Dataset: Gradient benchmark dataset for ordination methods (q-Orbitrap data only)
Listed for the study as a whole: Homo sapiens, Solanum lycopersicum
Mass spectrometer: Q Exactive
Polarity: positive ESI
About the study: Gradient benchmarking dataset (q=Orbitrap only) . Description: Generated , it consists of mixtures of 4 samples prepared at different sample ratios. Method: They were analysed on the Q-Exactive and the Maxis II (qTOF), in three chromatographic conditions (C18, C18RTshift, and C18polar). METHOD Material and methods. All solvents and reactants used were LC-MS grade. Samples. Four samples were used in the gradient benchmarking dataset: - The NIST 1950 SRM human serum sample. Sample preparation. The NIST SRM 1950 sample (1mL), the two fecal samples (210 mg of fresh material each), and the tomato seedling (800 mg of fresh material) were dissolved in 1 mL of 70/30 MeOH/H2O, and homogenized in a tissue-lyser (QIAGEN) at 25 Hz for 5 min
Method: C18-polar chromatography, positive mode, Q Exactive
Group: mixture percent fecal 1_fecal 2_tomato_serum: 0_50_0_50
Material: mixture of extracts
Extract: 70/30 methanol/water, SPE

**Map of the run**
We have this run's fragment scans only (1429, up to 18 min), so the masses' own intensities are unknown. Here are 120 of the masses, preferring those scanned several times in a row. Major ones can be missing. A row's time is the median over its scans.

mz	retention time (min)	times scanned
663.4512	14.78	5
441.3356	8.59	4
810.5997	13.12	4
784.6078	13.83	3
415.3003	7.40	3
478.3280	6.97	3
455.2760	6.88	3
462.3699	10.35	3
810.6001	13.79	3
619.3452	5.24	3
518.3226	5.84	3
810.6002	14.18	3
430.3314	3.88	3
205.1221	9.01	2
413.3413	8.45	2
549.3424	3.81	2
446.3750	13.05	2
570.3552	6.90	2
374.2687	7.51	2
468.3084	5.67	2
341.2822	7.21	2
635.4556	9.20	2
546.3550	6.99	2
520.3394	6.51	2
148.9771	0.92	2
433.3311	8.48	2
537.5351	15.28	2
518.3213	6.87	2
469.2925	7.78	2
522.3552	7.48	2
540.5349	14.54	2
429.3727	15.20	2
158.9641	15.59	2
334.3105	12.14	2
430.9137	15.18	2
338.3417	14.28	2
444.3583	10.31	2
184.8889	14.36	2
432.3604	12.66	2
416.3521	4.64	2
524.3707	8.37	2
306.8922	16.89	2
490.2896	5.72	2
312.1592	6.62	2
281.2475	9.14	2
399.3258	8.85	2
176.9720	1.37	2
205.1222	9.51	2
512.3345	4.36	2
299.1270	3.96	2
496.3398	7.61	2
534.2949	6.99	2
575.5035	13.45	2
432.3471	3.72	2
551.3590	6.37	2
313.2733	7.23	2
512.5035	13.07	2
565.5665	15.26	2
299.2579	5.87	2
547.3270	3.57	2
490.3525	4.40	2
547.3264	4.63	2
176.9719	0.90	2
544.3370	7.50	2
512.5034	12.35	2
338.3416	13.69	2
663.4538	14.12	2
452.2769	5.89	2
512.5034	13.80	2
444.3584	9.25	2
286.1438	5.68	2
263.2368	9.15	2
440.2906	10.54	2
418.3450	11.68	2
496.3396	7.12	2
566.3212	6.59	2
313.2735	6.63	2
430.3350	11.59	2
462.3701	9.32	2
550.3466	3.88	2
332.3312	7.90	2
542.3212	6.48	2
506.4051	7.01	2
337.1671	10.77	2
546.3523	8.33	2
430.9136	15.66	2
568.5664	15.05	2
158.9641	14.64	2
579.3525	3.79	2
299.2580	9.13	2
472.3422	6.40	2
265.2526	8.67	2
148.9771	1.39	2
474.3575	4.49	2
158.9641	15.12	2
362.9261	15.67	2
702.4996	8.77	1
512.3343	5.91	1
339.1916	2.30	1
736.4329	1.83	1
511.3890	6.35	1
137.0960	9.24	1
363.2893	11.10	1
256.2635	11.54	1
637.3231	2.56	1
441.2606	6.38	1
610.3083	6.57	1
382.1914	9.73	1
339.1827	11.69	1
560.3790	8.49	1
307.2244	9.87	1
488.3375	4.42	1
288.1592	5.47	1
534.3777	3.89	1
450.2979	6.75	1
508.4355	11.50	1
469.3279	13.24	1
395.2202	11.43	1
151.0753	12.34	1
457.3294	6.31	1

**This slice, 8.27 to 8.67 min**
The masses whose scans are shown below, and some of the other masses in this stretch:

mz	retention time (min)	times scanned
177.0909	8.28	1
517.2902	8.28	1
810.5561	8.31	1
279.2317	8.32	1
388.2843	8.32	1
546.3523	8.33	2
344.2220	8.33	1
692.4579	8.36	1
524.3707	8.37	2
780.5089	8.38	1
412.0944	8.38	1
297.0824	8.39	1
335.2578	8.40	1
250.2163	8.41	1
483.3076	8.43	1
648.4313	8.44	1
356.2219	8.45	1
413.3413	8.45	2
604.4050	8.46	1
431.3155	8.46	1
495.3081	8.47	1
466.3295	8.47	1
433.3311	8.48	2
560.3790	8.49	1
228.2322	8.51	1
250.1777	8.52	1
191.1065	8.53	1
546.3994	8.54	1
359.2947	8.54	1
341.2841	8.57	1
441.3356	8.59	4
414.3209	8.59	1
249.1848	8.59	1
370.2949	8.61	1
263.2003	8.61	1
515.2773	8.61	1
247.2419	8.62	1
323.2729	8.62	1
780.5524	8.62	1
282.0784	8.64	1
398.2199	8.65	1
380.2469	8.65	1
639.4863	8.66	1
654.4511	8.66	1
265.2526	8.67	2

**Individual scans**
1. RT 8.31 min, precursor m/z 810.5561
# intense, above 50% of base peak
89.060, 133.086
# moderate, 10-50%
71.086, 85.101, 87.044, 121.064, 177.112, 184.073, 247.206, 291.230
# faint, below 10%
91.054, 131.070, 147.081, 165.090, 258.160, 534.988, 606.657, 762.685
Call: [M+NH4]+ of C41H76O14; a weak lead is CCCCCCCCCc1ccc(OCCOCCOCCOCCOCCOCCOCCOCCOCCOCCOCCOCCOCCO)cc1 or something close to it. Estimated probability 0.52.
Possible structures for C41H76O14 [M+NH4]+ (probability): CCCCCCCCCc1ccc(OCCOCCOCCOCCOCCOCCOCCOCCOCCOCCOCCOCCOCCO)cc1 0.36 | CCCCCCC(C)(C)c1ccc(OCCOCCOCCOCCOCCOCCOCCOCCOCCOCCOCCOCCOCCO)cc1 0.07 | CCC(C)CCC(CC)c1ccc(OCCOCCOCCOCCOCCOCCOCCOCCOCCOCCOCCOCCOCCO)cc1 0.05 | CCCCCC(C)(CC)c1ccc(OCCOCCOCCOCCOCCOCCOCCOCCOCCOCCOCCOCCOCCO)cc1 0.04 | other 0.48
Peak formulas, by exact mass: 247.206 C17H27O+ | 177.112 C8H17O4+ | 165.090 C10H13O2+ | 147.081 C10H11O+ | 133.086 C6H13O3+ | 131.070 C6H11O3+ | 121.064 C8H9O+ | 91.054 C7H7+ | 89.060 C4H9O2+ | 87.044 C4H7O2+ | 85.101 C6H13+ | 71.086 C5H11+

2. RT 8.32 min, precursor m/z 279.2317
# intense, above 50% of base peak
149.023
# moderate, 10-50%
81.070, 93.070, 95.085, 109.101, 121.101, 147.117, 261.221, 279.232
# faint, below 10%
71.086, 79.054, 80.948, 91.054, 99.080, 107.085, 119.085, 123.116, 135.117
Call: Composition C18H31O2+; not identified further. Estimated probability 1.00.
Peak formulas, by exact mass: 279.232 precursor | 261.221 C18H29O+ (loss of H2O) | 147.117 C11H15+ | 135.117 C10H15+ | 123.116 C9H15+ | 121.101 C9H13+ | 119.085 C9H11+ | 109.101 C8H13+ | 107.085 C8H11+ | 99.080 C6H11O+ | 95.085 C7H11+ | 93.070 C7H9+ | 91.054 C7H7+ | 81.070 C6H9+ | 79.054 C6H7+ | 71.086 C5H11+

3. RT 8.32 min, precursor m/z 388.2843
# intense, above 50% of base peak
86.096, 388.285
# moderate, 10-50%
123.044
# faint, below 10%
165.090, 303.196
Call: Composition C24H38NO3+; not identified further. Estimated probability 0.95.
Possible structures for C24H37NO3 [M+H]+ (probability): CC12CCC(=O)OC1CCC1C2CCC2(C)C(C(=O)N3CCCCC3)CCC12 0.07 | CC12CCC3C(CC4OC45CC4OC4CC35C)C1CC(N1CCCCC1)C2O 0.06 | other 0.87
Peak formulas, by exact mass: 388.285 precursor | 303.196 C19H27O3+ (loss of C5H11N) | 165.090 C10H13O2+ | 123.044 C7H7O2+ | 86.096 C5H12N+

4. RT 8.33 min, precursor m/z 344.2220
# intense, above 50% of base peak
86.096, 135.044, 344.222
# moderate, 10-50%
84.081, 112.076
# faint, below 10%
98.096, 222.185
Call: Likely formula C21H29NO3 ([M+H]+, ion C21H30NO3+). Estimated probability 0.99.
Peak formulas, by exact mass: 344.222 precursor | 222.185 C14H24NO+ | 135.044 C8H7O2+ | 112.076 C6H10NO+ | 98.096 C6H12N+ | 86.096 C5H12N+ | 84.081 C5H10N+

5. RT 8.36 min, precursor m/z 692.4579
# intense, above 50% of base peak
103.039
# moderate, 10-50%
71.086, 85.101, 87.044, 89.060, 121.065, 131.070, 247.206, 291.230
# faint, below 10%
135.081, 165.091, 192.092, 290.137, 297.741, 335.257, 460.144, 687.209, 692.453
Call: [M+NH4]+ of C35H62O12; a weak lead is CCCCCCCCCc1ccc(OCCOCCOCCOCCOCCOCCOCCOCCOCCOCC(=O)O)cc1 or something close to it. Estimated probability 0.52.
Possible structures for C35H62O12 [M+NH4]+ (probability): CCCCCCCCCc1ccc(OCCOCCOCCOCCOCCOCCOCCOCCOCCOCC(=O)O)cc1 0.24 | CCC(C)CCC(CC)c1ccc(OCCOCCOCCOCCOCCOCCOCCOCCOCCOCC(=O)O)cc1 0.06 | other 0.70
Peak formulas, by exact mass: 692.453 precursor | 335.257 C21H35O3+ | 247.206 C17H27O+ | 165.091 C10H13O2+ | 135.081 C9H11O+ | 131.070 C6H11O3+ | 121.065 C8H9O+ | 103.039 C4H7O3+ | 89.060 C4H9O2+ | 87.044 C4H7O2+ | 85.101 C6H13+ | 71.086 C5H11+

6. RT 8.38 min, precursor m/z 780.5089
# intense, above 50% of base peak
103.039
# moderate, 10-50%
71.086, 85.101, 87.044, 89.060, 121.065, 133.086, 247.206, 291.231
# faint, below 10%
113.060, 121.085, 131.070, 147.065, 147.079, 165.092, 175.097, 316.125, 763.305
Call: [M+NH4]+ of C39H70O14; a weak lead is CCCCCCCCCc1ccc(OCCOCCOCCOCCOCCOCCOCCOCCOCCOCCOCCOCC(=O)O)cc1 or something close to it. Estimated probability 0.53.
Possible structures for C39H70O14 [M+NH4]+ (probability): CCCCCCCCCc1ccc(OCCOCCOCCOCCOCCOCCOCCOCCOCCOCCOCCOCC(=O)O)cc1 0.25 | CCC(C)CCC(CC)c1ccc(OCCOCCOCCOCCOCCOCCOCCOCCOCCOCCOCCOCC(=O)O)cc1 0.06 | other 0.69
Peak formulas, by exact mass: 291.231 C19H31O2+ | 247.206 C17H27O+ | 175.097 C8H15O4+ | 147.079 C10H11O+ | 147.065 C6H11O4+ | 133.086 C6H13O3+ | 131.070 C6H11O3+ | 121.085 C5H13O3+ | 121.065 C8H9O+ | 113.060 C6H9O2+ | 103.039 C4H7O3+ | 89.060 C4H9O2+ | 87.044 C4H7O2+ | 85.101 C6H13+ | 71.086 C5H11+

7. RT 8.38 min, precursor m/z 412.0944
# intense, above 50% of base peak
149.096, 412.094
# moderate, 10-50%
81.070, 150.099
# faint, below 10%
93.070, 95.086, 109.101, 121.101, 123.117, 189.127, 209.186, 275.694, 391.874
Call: Fragments with one fitting formula: 149.096 C10H13O+, 121.101 C9H13+, 109.101 C8H13+, 95.086 C7H11+, 81.070 C6H9+. Tentative formulas, best first: C18H17F3N3O3S+, score 0.25.

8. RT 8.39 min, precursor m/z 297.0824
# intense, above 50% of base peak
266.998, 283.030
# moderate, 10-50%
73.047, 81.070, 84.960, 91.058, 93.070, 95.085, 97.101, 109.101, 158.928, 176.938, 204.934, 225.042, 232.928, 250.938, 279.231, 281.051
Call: Likely metal adduct ion. This scan alone may not settle the call. Estimated probability 0.70.

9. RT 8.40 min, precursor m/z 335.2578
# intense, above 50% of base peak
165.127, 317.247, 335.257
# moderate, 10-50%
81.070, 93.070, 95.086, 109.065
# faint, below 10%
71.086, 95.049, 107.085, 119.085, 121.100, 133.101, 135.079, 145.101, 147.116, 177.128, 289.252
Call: Composition C21H35O3+; not identified further. Estimated probability 0.99.
Peak formulas, by exact mass: 335.257 precursor | 317.247 C21H33O2+ (loss of H2O) | 289.252 C20H33O+ (loss of CH2O2) | 177.128 C12H17O+ | 165.127 C11H17O+ | 147.116 C11H15+ | 145.101 C11H13+ | 133.101 C10H13+ | 121.100 C9H13+ | 119.085 C9H11+ | 109.065 C7H9O+ | 107.085 C8H11+ | 95.086 C7H11+ | 95.049 C6H7O+ | 93.070 C7H9+ | 81.070 C6H9+ | 71.086 C5H11+

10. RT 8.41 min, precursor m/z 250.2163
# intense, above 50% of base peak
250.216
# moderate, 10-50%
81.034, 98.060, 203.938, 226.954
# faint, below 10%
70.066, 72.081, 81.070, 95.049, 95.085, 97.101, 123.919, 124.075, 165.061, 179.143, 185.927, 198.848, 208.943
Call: A weak lead: FA 12:2 amide of pyrrolidine, C16H27NO, [M+H]+. Estimated probability 0.65.
Peak formulas, by exact mass: 250.216 precursor | 179.143 C12H19O+ (loss of C4H9N) | 124.075 C7H10NO+ | 98.060 C5H8NO+ | 97.101 C7H13+ | 95.085 C7H11+ | 95.049 C6H7O+ | 81.070 C6H9+ | 81.034 C5H5O+ | 72.081 C4H10N+ | 70.066 C4H8N+

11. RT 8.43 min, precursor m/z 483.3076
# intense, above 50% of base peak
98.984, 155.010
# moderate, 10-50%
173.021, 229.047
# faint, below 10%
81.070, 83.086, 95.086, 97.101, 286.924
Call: A weak lead: LPG O-17:1, C23H47O8P, [M+H]+. Estimated probability 0.66.
Peak formulas, by exact mass: 229.047 C6H14O7P+ | 173.021 C3H10O6P+ | 155.010 C3H8O5P+ | 98.984 H4O4P+ | 97.101 C7H13+ | 83.086 C6H11+

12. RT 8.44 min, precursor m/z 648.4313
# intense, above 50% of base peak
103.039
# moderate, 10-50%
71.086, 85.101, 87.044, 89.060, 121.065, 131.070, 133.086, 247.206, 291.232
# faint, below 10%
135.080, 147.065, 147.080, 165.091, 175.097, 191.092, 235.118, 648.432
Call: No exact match. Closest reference: Nonoxynol-9, CCCCCCCCCc1ccc(OCCOCCOCCOCCOCCOCCOCCOCCOCCO)cc1 ([M+NH4]+ 634.4525), shifted by +13.9793 (+O -H2). So [M+NH4]+ of C33H58O11. Suggests CH2 oxidized to a carbonyl. The link is tentative.
Peak formulas, by exact mass: 648.432 precursor | 291.232 C19H31O2+ | 247.206 C17H27O+ | 235.118 C10H19O6+ | 191.092 C8H15O5+ | 175.097 C8H15O4+ | 165.091 C10H13O2+ | 147.080 C10H11O+ | 147.065 C6H11O4+ | 135.080 C9H11O+ | 133.086 C6H13O3+ | 131.070 C6H11O3+ | 121.065 C8H9O+ | 103.039 C4H7O3+ | 89.060 C4H9O2+ | 87.044 C4H7O2+ | 85.101 C6H13+ | 71.086 C5H11+

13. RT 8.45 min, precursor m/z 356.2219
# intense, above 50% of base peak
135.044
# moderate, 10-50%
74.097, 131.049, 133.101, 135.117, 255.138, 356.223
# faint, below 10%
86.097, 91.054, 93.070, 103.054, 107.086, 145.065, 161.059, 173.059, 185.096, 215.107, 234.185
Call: Composition C22H30NO3+; not identified further. Estimated probability 1.00. Class: Benzodioxoles.
Peak formulas, by exact mass: 356.223 precursor | 255.138 C17H19O2+ | 234.185 C15H24NO+ | 215.107 C14H15O2+ | 173.059 C11H9O2+ | 161.059 C10H9O2+ | 135.117 C10H15+ | 135.044 C8H7O2+ | 133.101 C10H13+ | 131.049 C9H7O+ | 107.086 C8H11+ | 103.054 C8H7+ | 93.070 C7H9+ | 91.054 C7H7+ | 74.097 C4H12N+

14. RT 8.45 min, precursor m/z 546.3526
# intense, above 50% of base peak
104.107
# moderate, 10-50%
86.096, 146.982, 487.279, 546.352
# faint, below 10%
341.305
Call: C26H54NO7P, seen as [M+Na]+: LPC 18:0.
Peak formulas, by exact mass: 546.352 precursor | 487.279 C23H45NaO7P+ (loss of C3H9N) | 341.305 C21H41O3+ | 146.982 C2H5NaO4P+ | 104.107 C5H14NO+ | 86.096 C5H12N+

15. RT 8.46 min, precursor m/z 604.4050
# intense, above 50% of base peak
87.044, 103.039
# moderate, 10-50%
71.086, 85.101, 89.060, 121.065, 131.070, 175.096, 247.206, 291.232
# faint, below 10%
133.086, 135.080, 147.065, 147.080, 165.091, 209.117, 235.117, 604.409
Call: [M+NH4]+ of C31H54O10; a weak lead is CCCCCCCCCc1ccc(OCCOCCOCCOCCOCCOCCOCCOCC(=O)O)cc1 or something close to it. Estimated probability 0.52.
Possible structures for C31H54O10 [M+NH4]+ (probability): CCCCCCCCCc1ccc(OCCOCCOCCOCCOCCOCCOCCOCC(=O)O)cc1 0.22 | CCC(C)CCC(CC)c1ccc(OCCOCCOCCOCCOCCOCCOCCOCC(=O)O)cc1 0.05 | CCCCCCC(C)(C)c1ccc(OCCOCCOCCOCCOCCOCCOCCOCC(=O)O)cc1 (in silico) 0.03 | other 0.70
Peak formulas, by exact mass: 604.409 precursor | 291.232 C19H31O2+ | 247.206 C17H27O+ | 235.117 C10H19O6+ | 209.117 C12H17O3+ | 175.096 C8H15O4+ | 165.091 C10H13O2+ | 147.080 C10H11O+ | 147.065 C6H11O4+ | 133.086 C6H13O3+ | 131.070 C6H11O3+ | 121.065 C8H9O+ | 103.039 C4H7O3+ | 89.060 C4H9O2+ | 87.044 C4H7O2+ | 85.101 C6H13+ | 71.086 C5H11+

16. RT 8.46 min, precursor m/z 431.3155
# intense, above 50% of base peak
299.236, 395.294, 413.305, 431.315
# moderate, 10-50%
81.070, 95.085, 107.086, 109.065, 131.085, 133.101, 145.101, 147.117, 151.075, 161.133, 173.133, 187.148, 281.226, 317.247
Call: [M+H]+, C27H42O4, CC1CCC2(OC1)OC1CC3C4CCC5CC(O)CCC5(C)C4CC(=O)C3(C)C1C2C, Hecogenin [level 2].
Peak formulas, by exact mass: 431.315 precursor | 413.305 C27H41O3+ (loss of H2O) | 395.294 C27H39O2+ (loss of 2 H2O) | 317.247 C21H33O2+ | 299.236 C21H31O+ | 281.226 C21H29+ | 187.148 C14H19+ | 173.133 C13H17+ | 161.133 C12H17+ | 147.117 C11H15+ | 145.101 C11H13+ | 133.101 C10H13+ | 131.085 C10H11+ | 107.086 C8H11+ | 95.085 C7H11+ | 81.070 C6H9+

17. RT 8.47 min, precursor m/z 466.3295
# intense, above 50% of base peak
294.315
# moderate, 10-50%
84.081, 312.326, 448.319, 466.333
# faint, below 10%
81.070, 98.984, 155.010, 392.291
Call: Likely formula C23H48NO6P ([M+H]+, ion C23H49NO6P+). Estimated probability 0.96. Class: Glycerophospholipids.
Peak formulas, by exact mass: 466.333 precursor | 448.319 C23H47NO5P+ (loss of H2O) | 312.326 C20H42NO+ | 294.315 C20H40N+ | 155.010 C3H8O5P+ | 98.984 H4O4P+ | 84.081 C5H10N+

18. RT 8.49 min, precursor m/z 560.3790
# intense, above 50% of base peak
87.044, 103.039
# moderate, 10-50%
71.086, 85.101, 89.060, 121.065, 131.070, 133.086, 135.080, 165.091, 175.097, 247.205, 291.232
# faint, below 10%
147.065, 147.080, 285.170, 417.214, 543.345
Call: [M+NH4]+ of C29H50O9; a weak lead is CCCCCCCCCc1ccc(OCCOCCOCCOCCOCCOCCOCC(=O)O)cc1 or something close to it. Estimated probability 0.52.
Possible structures for C29H50O9 [M+NH4]+ (probability): CCCCCCCCCc1ccc(OCCOCCOCCOCCOCCOCCOCC(=O)O)cc1 0.19 | CCC(C)CCC(CC)c1ccc(OCCOCCOCCOCCOCCOCCOCC(=O)O)cc1 0.08 | other 0.73
Peak formulas, by exact mass: 291.232 C19H31O2+ | 285.170 C15H25O5+ | 247.205 C17H27O+ | 175.097 C8H15O4+ | 165.091 C10H13O2+ | 147.080 C10H11O+ | 147.065 C6H11O4+ | 135.080 C9H11O+ | 133.086 C6H13O3+ | 131.070 C6H11O3+ | 121.065 C8H9O+ | 103.039 C4H7O3+ | 89.060 C4H9O2+ | 87.044 C4H7O2+ | 85.101 C6H13+ | 71.086 C5H11+

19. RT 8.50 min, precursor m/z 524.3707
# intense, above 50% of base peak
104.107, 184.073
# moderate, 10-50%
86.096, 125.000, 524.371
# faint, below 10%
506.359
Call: Elutes with scan 14, and the two masses fit one molecule, C26H54NO7P, as [M+Na]+ there and [M+H]+ here. Lipid: LPC 18:0 (C26H54NO7P, [M+H]+).
Peak formulas, by exact mass: 524.371 precursor | 506.359 C26H53NO6P+ (loss of H2O) | 184.073 C5H15NO4P+ | 125.000 C2H6O4P+ | 104.107 C5H14NO+ | 86.096 C5H12N+

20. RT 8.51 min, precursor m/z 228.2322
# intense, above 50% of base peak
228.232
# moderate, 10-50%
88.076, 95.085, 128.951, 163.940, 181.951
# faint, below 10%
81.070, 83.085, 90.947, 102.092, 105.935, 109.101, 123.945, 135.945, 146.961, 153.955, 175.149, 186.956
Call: Tentative composition C14H30NO+.

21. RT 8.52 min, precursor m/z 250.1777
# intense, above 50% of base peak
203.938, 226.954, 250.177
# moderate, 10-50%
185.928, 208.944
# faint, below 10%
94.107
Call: Likely inorganic or metal-containing ion. Estimated probability 0.80.

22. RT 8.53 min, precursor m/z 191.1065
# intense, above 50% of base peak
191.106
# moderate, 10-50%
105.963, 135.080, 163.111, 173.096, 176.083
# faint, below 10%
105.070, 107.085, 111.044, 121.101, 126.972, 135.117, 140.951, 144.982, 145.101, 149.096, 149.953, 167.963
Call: Composition C12H15O2+; not identified further. Estimated probability 1.00.
Peak formulas, by exact mass: 191.106 precursor | 176.083 C11H12O2+• | 173.096 C12H13O+ (loss of H2O) | 163.111 C11H15O+ (loss of CO) | 149.096 C10H13O+ (loss of C2H2O) | 145.101 C11H13+ (loss of CH2O2) | 135.117 C10H15+ (loss of C2O2) | 135.080 C9H11O+ (loss of C3H4O) | 121.101 C9H13+ (loss of C3H2O2) | 111.044 C6H7O2+ (loss of C6H8) | 107.085 C8H11+ (loss of C4H4O2) | 105.070 C8H9+ (loss of C4H6O2)

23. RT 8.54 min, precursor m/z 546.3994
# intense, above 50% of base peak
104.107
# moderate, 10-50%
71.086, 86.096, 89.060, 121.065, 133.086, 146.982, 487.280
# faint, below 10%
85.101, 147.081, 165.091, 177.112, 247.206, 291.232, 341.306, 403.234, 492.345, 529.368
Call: Fragments with one fitting formula: 165.091 C10H13O2+, 133.086 C6H13O3+, 121.065 C8H9O+, 104.107 C5H14NO+, 89.060 C4H9O2+, 86.096 C5H12N+, 85.101 C6H13+, 71.086 C5H11+. Often a marker: 104.107 (choline), 89.060 (polyethylene glycol unit); isomers are possible.

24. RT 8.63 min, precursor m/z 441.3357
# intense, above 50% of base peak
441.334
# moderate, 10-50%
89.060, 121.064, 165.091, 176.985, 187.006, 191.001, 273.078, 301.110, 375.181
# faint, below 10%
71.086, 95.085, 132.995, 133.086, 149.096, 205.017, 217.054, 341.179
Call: Tentative composition C29H45O3+.

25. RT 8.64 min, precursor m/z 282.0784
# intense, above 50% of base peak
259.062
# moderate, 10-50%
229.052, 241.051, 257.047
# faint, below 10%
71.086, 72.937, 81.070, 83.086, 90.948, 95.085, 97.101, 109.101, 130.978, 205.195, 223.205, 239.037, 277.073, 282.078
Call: Fragments with one fitting formula: 95.085 C7H11+, 81.070 C6H9+.

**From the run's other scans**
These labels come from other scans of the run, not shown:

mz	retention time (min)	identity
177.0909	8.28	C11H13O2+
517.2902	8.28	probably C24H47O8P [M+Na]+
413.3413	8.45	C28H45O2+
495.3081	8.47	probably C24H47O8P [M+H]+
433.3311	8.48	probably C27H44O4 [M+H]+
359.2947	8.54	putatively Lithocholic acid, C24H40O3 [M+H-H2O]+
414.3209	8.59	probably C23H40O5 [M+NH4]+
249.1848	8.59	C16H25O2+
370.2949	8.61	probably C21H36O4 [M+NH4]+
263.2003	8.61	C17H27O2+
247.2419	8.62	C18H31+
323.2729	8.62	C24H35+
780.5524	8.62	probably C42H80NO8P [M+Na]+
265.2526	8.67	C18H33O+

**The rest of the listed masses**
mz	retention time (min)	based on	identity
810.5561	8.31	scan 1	tentatively CCCCCCCCCc1ccc(OCCOCCOCCOCCOCCOCCOCCOCCOCCOCCOCCOCCOCCO)cc1 or an isomer, C41H76O14 [M+NH4]+, usually a lab contaminant
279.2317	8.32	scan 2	C18H31O2+
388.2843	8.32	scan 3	C24H38NO3+
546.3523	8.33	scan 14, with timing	probably [M+Na]+ of the molecule that gives 524.3707 (LPC 18:0)
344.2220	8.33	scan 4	probably C21H29NO3 [M+H]+
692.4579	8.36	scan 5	tentatively CCCCCCCCCc1ccc(OCCOCCOCCOCCOCCOCCOCCOCCOCCOCC(=O)O)cc1 or an isomer, C35H62O12 [M+NH4]+, usually a lab contaminant
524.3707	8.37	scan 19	LPC 18:0, C26H54NO7P [M+H]+
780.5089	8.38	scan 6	tentatively CCCCCCCCCc1ccc(OCCOCCOCCOCCOCCOCCOCCOCCOCCOCCOCCOCC(=O)O)cc1 or an isomer, C39H70O14 [M+NH4]+, usually a lab contaminant
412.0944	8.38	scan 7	no label
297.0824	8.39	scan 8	probably a metal adduct ion
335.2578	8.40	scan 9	C21H35O3+
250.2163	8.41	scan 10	tentatively FA 12:2 amide of pyrrolidine, C16H27NO [M+H]+
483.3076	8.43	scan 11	tentatively LPG O-17:1, C23H47O8P [M+H]+
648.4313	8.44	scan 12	probably C33H58O11 [M+NH4]+
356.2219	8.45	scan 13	C22H30NO3+
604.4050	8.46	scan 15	tentatively CCCCCCCCCc1ccc(OCCOCCOCCOCCOCCOCCOCCOCC(=O)O)cc1 or an isomer, C31H54O10 [M+NH4]+, usually a lab contaminant
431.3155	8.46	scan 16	putatively Hecogenin, C27H42O4 [M+H]+
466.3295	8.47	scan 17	probably C23H48NO6P [M+H]+
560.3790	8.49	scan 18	tentatively CCCCCCCCCc1ccc(OCCOCCOCCOCCOCCOCCOCC(=O)O)cc1 or an isomer, C29H50O9 [M+NH4]+, usually a lab contaminant
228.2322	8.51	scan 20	tentatively C14H30NO+
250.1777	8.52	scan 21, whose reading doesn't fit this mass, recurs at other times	no label (perhaps background, or a peak's tail)
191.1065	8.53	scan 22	C12H15O2+
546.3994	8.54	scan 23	no label
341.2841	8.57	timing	probably [M+H-2H2O]+ of the molecule that gives 359.2947 (putatively Lithocholic acid)
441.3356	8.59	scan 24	tentatively C29H45O3+
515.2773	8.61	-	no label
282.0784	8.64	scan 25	no label
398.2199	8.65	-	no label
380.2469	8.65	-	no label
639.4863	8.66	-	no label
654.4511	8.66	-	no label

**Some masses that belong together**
- At 8.37 min, 2 masses probably come from one molecule, LPC 18:0 (C26H54NO7P): 524.3707 [M+H]+ and 546.3523 [M+Na]+.
- At 8.54 min, 2 masses probably come from one molecule, putatively Lithocholic acid (C24H40O3): 359.2947 [M+H-H2O]+ and 341.2841 [M+H-2H2O]+.